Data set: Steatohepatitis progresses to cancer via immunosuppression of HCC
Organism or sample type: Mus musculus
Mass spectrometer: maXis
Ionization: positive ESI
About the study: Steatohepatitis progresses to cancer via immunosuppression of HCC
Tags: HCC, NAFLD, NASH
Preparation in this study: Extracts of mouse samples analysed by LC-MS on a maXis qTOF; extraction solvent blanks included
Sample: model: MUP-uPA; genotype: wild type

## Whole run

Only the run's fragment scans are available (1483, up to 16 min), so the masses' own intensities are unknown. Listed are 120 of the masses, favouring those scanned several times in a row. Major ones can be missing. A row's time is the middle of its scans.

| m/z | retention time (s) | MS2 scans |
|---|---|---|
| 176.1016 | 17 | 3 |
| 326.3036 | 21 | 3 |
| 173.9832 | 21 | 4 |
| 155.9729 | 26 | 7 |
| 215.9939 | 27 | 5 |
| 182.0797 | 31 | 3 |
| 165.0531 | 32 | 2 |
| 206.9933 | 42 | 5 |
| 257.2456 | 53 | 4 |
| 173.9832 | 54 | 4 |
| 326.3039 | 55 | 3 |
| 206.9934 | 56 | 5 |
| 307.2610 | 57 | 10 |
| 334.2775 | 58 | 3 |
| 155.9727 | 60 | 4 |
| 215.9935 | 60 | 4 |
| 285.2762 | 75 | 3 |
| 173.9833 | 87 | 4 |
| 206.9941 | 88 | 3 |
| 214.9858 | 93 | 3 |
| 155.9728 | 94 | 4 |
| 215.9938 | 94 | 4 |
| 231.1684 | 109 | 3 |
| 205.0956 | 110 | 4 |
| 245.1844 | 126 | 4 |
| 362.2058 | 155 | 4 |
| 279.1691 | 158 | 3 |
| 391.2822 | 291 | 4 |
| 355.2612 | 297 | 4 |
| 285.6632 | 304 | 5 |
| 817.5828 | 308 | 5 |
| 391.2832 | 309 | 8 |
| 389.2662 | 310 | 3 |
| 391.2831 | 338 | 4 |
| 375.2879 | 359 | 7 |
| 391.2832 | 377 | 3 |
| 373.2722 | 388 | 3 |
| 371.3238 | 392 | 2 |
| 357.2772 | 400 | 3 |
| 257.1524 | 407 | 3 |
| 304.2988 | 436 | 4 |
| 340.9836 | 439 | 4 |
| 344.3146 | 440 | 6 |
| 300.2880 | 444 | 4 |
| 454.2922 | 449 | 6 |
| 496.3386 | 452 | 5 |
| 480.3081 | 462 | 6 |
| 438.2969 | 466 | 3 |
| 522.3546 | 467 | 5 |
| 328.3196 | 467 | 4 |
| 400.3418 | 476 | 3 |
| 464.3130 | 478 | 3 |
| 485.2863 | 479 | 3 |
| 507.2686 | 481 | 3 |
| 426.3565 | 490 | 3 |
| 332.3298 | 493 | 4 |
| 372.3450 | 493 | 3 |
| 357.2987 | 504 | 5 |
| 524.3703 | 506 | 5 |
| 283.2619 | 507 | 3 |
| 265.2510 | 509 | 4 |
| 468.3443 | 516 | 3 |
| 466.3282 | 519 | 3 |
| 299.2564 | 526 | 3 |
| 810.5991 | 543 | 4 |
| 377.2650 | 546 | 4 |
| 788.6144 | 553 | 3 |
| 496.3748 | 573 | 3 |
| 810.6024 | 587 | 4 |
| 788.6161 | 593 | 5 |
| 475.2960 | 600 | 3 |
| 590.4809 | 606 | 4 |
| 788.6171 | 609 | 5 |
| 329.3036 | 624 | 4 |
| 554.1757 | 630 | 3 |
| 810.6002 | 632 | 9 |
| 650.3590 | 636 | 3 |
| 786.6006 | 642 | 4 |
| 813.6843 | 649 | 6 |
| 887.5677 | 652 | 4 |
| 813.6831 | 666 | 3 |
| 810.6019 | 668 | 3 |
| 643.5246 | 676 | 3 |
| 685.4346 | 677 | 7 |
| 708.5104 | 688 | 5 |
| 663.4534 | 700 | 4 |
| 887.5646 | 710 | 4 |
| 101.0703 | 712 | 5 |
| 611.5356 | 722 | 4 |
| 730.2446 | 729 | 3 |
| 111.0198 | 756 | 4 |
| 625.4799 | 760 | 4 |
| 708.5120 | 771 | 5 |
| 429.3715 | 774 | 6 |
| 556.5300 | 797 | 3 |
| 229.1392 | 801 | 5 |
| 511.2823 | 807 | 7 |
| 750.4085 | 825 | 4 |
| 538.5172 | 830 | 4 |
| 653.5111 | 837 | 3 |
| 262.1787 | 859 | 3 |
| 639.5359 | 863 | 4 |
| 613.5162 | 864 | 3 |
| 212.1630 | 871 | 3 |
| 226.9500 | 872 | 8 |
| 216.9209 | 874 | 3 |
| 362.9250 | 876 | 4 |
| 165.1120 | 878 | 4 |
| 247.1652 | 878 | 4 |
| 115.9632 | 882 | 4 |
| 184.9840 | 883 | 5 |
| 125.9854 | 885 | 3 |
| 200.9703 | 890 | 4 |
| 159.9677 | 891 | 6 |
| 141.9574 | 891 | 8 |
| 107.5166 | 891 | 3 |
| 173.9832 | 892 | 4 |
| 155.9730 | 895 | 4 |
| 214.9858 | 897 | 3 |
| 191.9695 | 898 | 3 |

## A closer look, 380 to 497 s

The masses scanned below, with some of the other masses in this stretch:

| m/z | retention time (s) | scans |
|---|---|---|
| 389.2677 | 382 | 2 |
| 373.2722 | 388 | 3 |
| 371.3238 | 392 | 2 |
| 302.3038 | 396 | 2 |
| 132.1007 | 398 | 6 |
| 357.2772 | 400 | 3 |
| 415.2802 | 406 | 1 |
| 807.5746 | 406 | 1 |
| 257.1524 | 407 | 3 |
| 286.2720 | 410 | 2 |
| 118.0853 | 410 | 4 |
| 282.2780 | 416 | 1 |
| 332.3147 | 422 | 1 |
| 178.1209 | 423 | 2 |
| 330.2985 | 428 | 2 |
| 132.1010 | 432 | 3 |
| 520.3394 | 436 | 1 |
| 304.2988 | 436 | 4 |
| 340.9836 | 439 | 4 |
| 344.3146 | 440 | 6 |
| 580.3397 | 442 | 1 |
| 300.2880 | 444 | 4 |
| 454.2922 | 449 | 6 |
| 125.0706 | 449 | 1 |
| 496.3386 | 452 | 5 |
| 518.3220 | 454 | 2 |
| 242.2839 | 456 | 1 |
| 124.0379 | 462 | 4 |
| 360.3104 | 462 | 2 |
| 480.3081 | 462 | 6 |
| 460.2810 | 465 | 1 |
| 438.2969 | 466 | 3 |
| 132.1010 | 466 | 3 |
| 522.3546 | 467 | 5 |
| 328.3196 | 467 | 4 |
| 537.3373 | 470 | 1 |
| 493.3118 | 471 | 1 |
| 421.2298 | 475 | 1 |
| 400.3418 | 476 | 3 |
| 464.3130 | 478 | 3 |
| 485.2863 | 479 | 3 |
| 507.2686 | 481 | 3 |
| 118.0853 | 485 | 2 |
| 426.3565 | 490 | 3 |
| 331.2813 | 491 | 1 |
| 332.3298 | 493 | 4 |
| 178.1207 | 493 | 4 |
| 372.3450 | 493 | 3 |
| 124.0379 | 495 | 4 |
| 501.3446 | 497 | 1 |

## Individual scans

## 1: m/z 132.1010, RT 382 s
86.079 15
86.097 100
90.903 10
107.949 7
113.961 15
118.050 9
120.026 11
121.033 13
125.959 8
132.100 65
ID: Mass differences fit CH2O2 to 86.097. Low-mass fragments fit 86.097 C5H12N+. Ranked ion formulas (unconfirmed): C6H14NO2+ 0.09.

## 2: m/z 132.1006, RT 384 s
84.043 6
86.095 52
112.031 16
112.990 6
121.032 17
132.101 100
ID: Best ion formula, uncertain: C6H14NO2+.
Peak formulas, by exact mass:
m/z 132.101 C6H14NO2+ (precursor)
m/z 86.095 C5H12N+ (loss of CH2O2)
m/z 84.043 C4H6NO+
Candidates for C6H13NO2 [M+H]+, with the chance of each:
Isoleucine, CCC(C)C(N)C(=O)O: 20%
none of these: 80%

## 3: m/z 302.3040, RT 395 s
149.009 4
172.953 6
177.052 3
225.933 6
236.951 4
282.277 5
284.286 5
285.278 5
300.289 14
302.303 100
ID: Best ion formula, uncertain: C18H40NO2+.

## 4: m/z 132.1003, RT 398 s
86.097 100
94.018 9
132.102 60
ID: Best ion formula, uncertain: C6H14NO2+.
Peak formulas, by exact mass:
m/z 132.102 C6H14NO2+ (precursor)
m/z 86.097 C5H12N+ (loss of CH2O2)

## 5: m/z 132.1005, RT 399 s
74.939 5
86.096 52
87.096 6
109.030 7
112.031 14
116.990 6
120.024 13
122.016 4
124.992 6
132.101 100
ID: Likely formula C6H13NO2 ([M+H]+, ion C6H14NO2+). A better scan would help confirm this.
Peak formulas, by exact mass:
m/z 132.101 C6H14NO2+ (precursor)
m/z 86.096 C5H12N+ (loss of CH2O2)
Candidates for C6H13NO2 [M+H]+, with the chance of each:
Leucine, CC(C)CC(N)C(=O)O: 37%
Isoleucine, CCC(C)C(N)C(=O)O: 7%
none of these: 56%

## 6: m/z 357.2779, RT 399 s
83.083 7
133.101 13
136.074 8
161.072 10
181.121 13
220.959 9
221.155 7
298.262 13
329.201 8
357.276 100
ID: Best ion formula, uncertain: C24H37O2+.

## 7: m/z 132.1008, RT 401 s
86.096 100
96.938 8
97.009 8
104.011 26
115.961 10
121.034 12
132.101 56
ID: [M+H]+ of C6H13NO2; a weak lead is Leucine, CC(C)CC(N)C(=O)O or something close to it.
Peak formulas, by exact mass:
m/z 132.101 C6H14NO2+ (precursor)
m/z 86.096 C5H12N+ (loss of CH2O2)

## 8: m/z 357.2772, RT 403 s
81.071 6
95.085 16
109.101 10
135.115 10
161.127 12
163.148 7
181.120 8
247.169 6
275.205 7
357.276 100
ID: Best ion formula, uncertain: C24H37O2+.

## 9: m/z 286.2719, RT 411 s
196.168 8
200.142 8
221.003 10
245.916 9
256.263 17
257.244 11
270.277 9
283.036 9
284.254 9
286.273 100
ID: The ion is C17H36NO2+. A better scan would help confirm this.

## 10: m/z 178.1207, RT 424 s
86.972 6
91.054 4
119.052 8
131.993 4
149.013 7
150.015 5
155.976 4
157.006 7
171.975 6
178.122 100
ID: The ion is C11H16NO+. A better scan would help confirm this.

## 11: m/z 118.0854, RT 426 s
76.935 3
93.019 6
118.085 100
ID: Best ion formula, uncertain: C5H12NO2+. A better scan would help confirm this.

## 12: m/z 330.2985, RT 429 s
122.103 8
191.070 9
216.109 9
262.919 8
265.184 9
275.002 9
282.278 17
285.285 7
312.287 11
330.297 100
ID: Best ion formula, uncertain: C19H40NO3+.

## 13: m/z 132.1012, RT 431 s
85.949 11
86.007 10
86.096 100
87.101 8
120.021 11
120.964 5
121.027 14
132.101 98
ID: Likely formula C6H13NO2 ([M+H]+, ion C6H14NO2+).
Peak formulas, by exact mass:
m/z 132.101 C6H14NO2+ (precursor)
m/z 86.096 C5H12N+ (loss of CH2O2)
Candidates for C6H13NO2 [M+H]+, with the chance of each:
Leucine, CC(C)CC(N)C(=O)O: 27%
Isoleucine, CCC(C)C(N)C(=O)O: 8%
none of these: 65%

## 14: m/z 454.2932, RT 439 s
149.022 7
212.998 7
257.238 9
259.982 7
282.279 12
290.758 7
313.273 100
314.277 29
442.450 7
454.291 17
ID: [M+H]+ of LPE 16:0, C21H44NO7P (rule-based lipid annotation).
Peak formulas, by exact mass:
m/z 454.291 C21H45NO7P+ (precursor)
m/z 313.273 C19H37O3+
m/z 282.279 C18H36NO+
m/z 149.022 C8H5O3+

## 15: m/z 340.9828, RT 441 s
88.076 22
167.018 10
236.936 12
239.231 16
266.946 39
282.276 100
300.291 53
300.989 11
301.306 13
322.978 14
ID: Low-mass fragments fit 88.076 C4H10NO+.

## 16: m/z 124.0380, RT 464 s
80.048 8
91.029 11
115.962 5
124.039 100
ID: Best ion formula, uncertain: C6H6NO2+. A better scan would help confirm this.

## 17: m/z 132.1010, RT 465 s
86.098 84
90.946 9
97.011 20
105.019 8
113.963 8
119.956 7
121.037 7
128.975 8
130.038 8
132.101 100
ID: [M+H]+ of C6H13NO2; a weak lead is Leucine, CC(C)CC(N)C(=O)O or something close to it.
Peak formulas, by exact mass:
m/z 132.101 C6H14NO2+ (precursor)
m/z 86.098 C5H12N+ (loss of CH2O2)

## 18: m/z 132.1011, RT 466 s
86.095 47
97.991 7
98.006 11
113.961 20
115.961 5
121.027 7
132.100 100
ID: Likely formula C6H13NO2 ([M+H]+, ion C6H14NO2+).

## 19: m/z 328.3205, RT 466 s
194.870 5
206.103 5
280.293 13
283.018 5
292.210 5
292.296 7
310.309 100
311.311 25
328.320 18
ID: Likely formula C20H41NO2 ([M+H]+, ion C20H42NO2+).
Peak formulas, by exact mass:
m/z 328.320 C20H42NO2+ (precursor)
m/z 310.309 C20H40NO+ (loss of H2O)

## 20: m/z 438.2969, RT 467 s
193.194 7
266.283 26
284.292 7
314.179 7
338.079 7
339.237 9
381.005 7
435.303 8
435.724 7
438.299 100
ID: The ion is C21H45NO6P+. A better scan would help confirm this.

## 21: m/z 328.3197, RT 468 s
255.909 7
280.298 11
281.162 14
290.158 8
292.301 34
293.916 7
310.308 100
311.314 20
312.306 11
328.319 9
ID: Likely formula C20H41NO2 ([M+H]+, ion C20H42NO2+).
Peak formulas, by exact mass:
m/z 328.319 C20H42NO2+ (precursor)
m/z 310.308 C20H40NO+ (loss of H2O)
m/z 292.301 C20H38N+ (loss of 2 H2O)
m/z 280.298 C19H38N+ (loss of CH4O2)

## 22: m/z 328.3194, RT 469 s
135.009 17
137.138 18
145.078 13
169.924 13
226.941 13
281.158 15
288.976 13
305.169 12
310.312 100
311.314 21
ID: Best ion formula, uncertain: C20H42NO2+. Much of the strong signal is not assigned to this ion.

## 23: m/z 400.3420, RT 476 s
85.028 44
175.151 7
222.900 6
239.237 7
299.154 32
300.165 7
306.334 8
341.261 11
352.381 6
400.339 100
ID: Best ion formula, uncertain: C23H46NO4+.

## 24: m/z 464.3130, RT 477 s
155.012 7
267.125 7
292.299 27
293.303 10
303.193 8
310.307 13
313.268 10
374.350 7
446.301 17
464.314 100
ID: The ion is C23H47NO6P+. A better scan would help confirm this.

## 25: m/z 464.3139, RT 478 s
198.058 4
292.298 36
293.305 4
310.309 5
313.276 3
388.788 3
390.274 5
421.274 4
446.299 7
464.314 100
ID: A weak lead: LPE O-18:2, C23H46NO6P, [M+H]+.
Peak formulas, by exact mass:
m/z 464.314 C23H47NO6P+ (precursor)
m/z 446.299 C23H45NO5P+ (loss of H2O)
m/z 421.274 C21H42O6P+ (loss of C2H5N)
m/z 390.274 C20H41NO4P+ (loss of C3H6O2)
m/z 310.309 C20H40NO+
m/z 292.298 C20H38N+

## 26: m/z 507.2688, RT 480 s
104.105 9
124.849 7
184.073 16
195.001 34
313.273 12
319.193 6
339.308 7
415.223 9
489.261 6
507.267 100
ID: Mass differences fit H2O to 489.261. Low-mass fragments fit 104.105 C5H14NO+.

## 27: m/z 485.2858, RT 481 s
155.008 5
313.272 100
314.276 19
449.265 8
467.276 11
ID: Level 3: C22H45O9P | [M+H]+ | LPG 16:0 or isomer.
Peak formulas, by exact mass:
m/z 449.265 C22H42O7P+ (loss of 2 H2O)
m/z 313.272 C19H37O3+

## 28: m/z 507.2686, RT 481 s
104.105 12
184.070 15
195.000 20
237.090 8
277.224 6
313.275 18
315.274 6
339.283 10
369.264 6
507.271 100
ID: Comes out with scan 27, and the two masses fit one molecule, C22H45O9P, as [M+H]+ there and [M+Na]+ here. Without that clue: Low-mass fragments fit 104.105 C5H14NO+.

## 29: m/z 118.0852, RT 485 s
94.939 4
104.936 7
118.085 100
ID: Best ion formula, uncertain: C5H12NO2+.

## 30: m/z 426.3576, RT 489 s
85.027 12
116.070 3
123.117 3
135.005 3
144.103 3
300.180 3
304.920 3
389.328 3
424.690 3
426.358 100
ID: Best ion formula, uncertain: C25H48NO4+.

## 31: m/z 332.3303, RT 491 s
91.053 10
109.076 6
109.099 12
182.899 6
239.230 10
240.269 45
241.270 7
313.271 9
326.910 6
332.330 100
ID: [M]+ of C23H42N; a weak lead is Benzyl-dimethyl-tetradecylammonium, CCCCCCCCCCCCCC[N+](C)(C)Cc1ccccc1 or something close to it.

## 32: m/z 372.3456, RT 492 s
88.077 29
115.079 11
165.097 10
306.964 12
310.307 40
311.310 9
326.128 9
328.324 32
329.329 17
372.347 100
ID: The ion is C22H46NO3+. A better scan would help confirm this.

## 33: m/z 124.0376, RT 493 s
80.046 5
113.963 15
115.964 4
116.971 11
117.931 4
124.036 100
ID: Best ion formula, uncertain: C4H7NNaO2+. A better scan would help confirm this.

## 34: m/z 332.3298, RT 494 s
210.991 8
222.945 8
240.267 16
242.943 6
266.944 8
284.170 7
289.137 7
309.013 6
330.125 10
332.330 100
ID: [M]+ of C23H42N; a weak lead is Benzyl-dimethyl-tetradecylammonium, CCCCCCCCCCCCCC[N+](C)(C)Cc1ccccc1 or something close to it.

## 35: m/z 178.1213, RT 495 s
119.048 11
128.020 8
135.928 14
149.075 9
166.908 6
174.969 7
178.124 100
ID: The ion is C11H16NO+. A better scan would help confirm this.

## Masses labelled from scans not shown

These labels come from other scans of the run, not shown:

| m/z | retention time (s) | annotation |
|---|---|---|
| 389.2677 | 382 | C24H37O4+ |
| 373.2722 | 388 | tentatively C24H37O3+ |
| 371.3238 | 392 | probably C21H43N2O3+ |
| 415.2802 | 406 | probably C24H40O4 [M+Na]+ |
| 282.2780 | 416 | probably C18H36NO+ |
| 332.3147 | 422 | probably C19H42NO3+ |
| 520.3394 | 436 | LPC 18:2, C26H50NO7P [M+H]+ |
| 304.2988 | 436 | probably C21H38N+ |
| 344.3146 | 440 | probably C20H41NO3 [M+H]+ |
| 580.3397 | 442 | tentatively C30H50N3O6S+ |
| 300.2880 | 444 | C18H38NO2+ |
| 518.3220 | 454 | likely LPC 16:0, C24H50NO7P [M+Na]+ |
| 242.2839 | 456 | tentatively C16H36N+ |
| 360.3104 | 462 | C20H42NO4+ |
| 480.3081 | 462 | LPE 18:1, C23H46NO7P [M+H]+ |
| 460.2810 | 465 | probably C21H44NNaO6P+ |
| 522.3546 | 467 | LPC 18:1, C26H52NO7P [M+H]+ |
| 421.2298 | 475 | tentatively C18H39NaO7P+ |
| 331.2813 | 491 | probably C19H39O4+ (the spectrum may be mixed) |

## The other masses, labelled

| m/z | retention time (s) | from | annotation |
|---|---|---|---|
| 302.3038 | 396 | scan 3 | tentatively C18H40NO2+ |
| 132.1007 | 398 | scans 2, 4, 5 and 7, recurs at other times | tentatively Leucine or an isomer, C6H13NO2 [M+H]+ (perhaps background, or a peak's tail) |
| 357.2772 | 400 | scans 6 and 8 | tentatively C24H37O2+ |
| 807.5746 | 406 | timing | probably [2M+Na]+ of the molecule that gives 415.2802 (C24H40O4) |
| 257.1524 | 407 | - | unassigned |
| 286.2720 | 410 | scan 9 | probably C17H36NO2+ |
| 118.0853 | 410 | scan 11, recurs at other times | tentatively C5H12NO2+ (perhaps background, or a peak's tail) |
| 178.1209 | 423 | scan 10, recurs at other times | probably C11H16NO+ (perhaps background, or a peak's tail) |
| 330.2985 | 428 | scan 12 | tentatively C19H40NO3+ |
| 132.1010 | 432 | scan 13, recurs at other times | probably C6H13NO2 [M+H]+ (perhaps background, or a peak's tail) |
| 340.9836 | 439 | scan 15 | unassigned |
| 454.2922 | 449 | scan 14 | LPE 16:0, C21H44NO7P [M+H]+ |
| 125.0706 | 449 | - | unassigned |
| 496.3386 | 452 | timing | probably [M+H]+ of the molecule that gives 518.3220 (likely LPC 16:0) |
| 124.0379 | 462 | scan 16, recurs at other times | tentatively C6H6NO2+ (perhaps background, or a peak's tail) |
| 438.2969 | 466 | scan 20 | probably C21H45NO6P+ |
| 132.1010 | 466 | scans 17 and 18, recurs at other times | tentatively Leucine or an isomer, C6H13NO2 [M+H]+ (perhaps background, or a peak's tail) |
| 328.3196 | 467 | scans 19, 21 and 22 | probably C20H41NO2 [M+H]+ |
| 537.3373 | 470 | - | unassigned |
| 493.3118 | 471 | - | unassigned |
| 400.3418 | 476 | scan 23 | tentatively C23H46NO4+ |
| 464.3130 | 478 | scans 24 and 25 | tentatively LPE O-18:2, C23H46NO6P [M+H]+ |
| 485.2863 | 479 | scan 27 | tentatively LPG 16:0 or an isomer, C22H45O9P [M+H]+ |
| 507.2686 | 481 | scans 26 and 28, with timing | probably [M+Na]+ of the molecule that gives 485.2863 (tentatively LPG 16:0 or an isomer) |
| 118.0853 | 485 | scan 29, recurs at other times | tentatively C5H12NO2+ (perhaps background, or a peak's tail) |
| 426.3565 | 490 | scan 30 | tentatively C25H48NO4+ |
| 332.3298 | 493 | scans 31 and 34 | tentatively Benzyl-dimethyl-tetradecylammonium or an isomer, C23H42N [M]+, usually a lab contaminant |
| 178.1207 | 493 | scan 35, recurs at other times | probably C11H16NO+ (perhaps background, or a peak's tail) |
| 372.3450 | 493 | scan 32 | probably C22H46NO3+ |
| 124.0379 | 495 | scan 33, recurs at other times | tentatively C4H7NNaO2+ (perhaps background, or a peak's tail) |
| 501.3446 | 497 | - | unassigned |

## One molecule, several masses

- At 406 s, 2 masses probably come from one molecule, C24H40O4: 415.2802 [M+Na]+ and 807.5746 [2M+Na]+.
- At 454 s, 2 masses probably come from one molecule, likely LPC 16:0 (C24H50NO7P): 518.3220 [M+Na]+ and 496.3386 [M+H]+.
- At 479 s, 2 masses probably come from one molecule, tentatively LPG 16:0 or an isomer (C22H45O9P): 485.2863 [M+H]+ and 507.2686 [M+Na]+.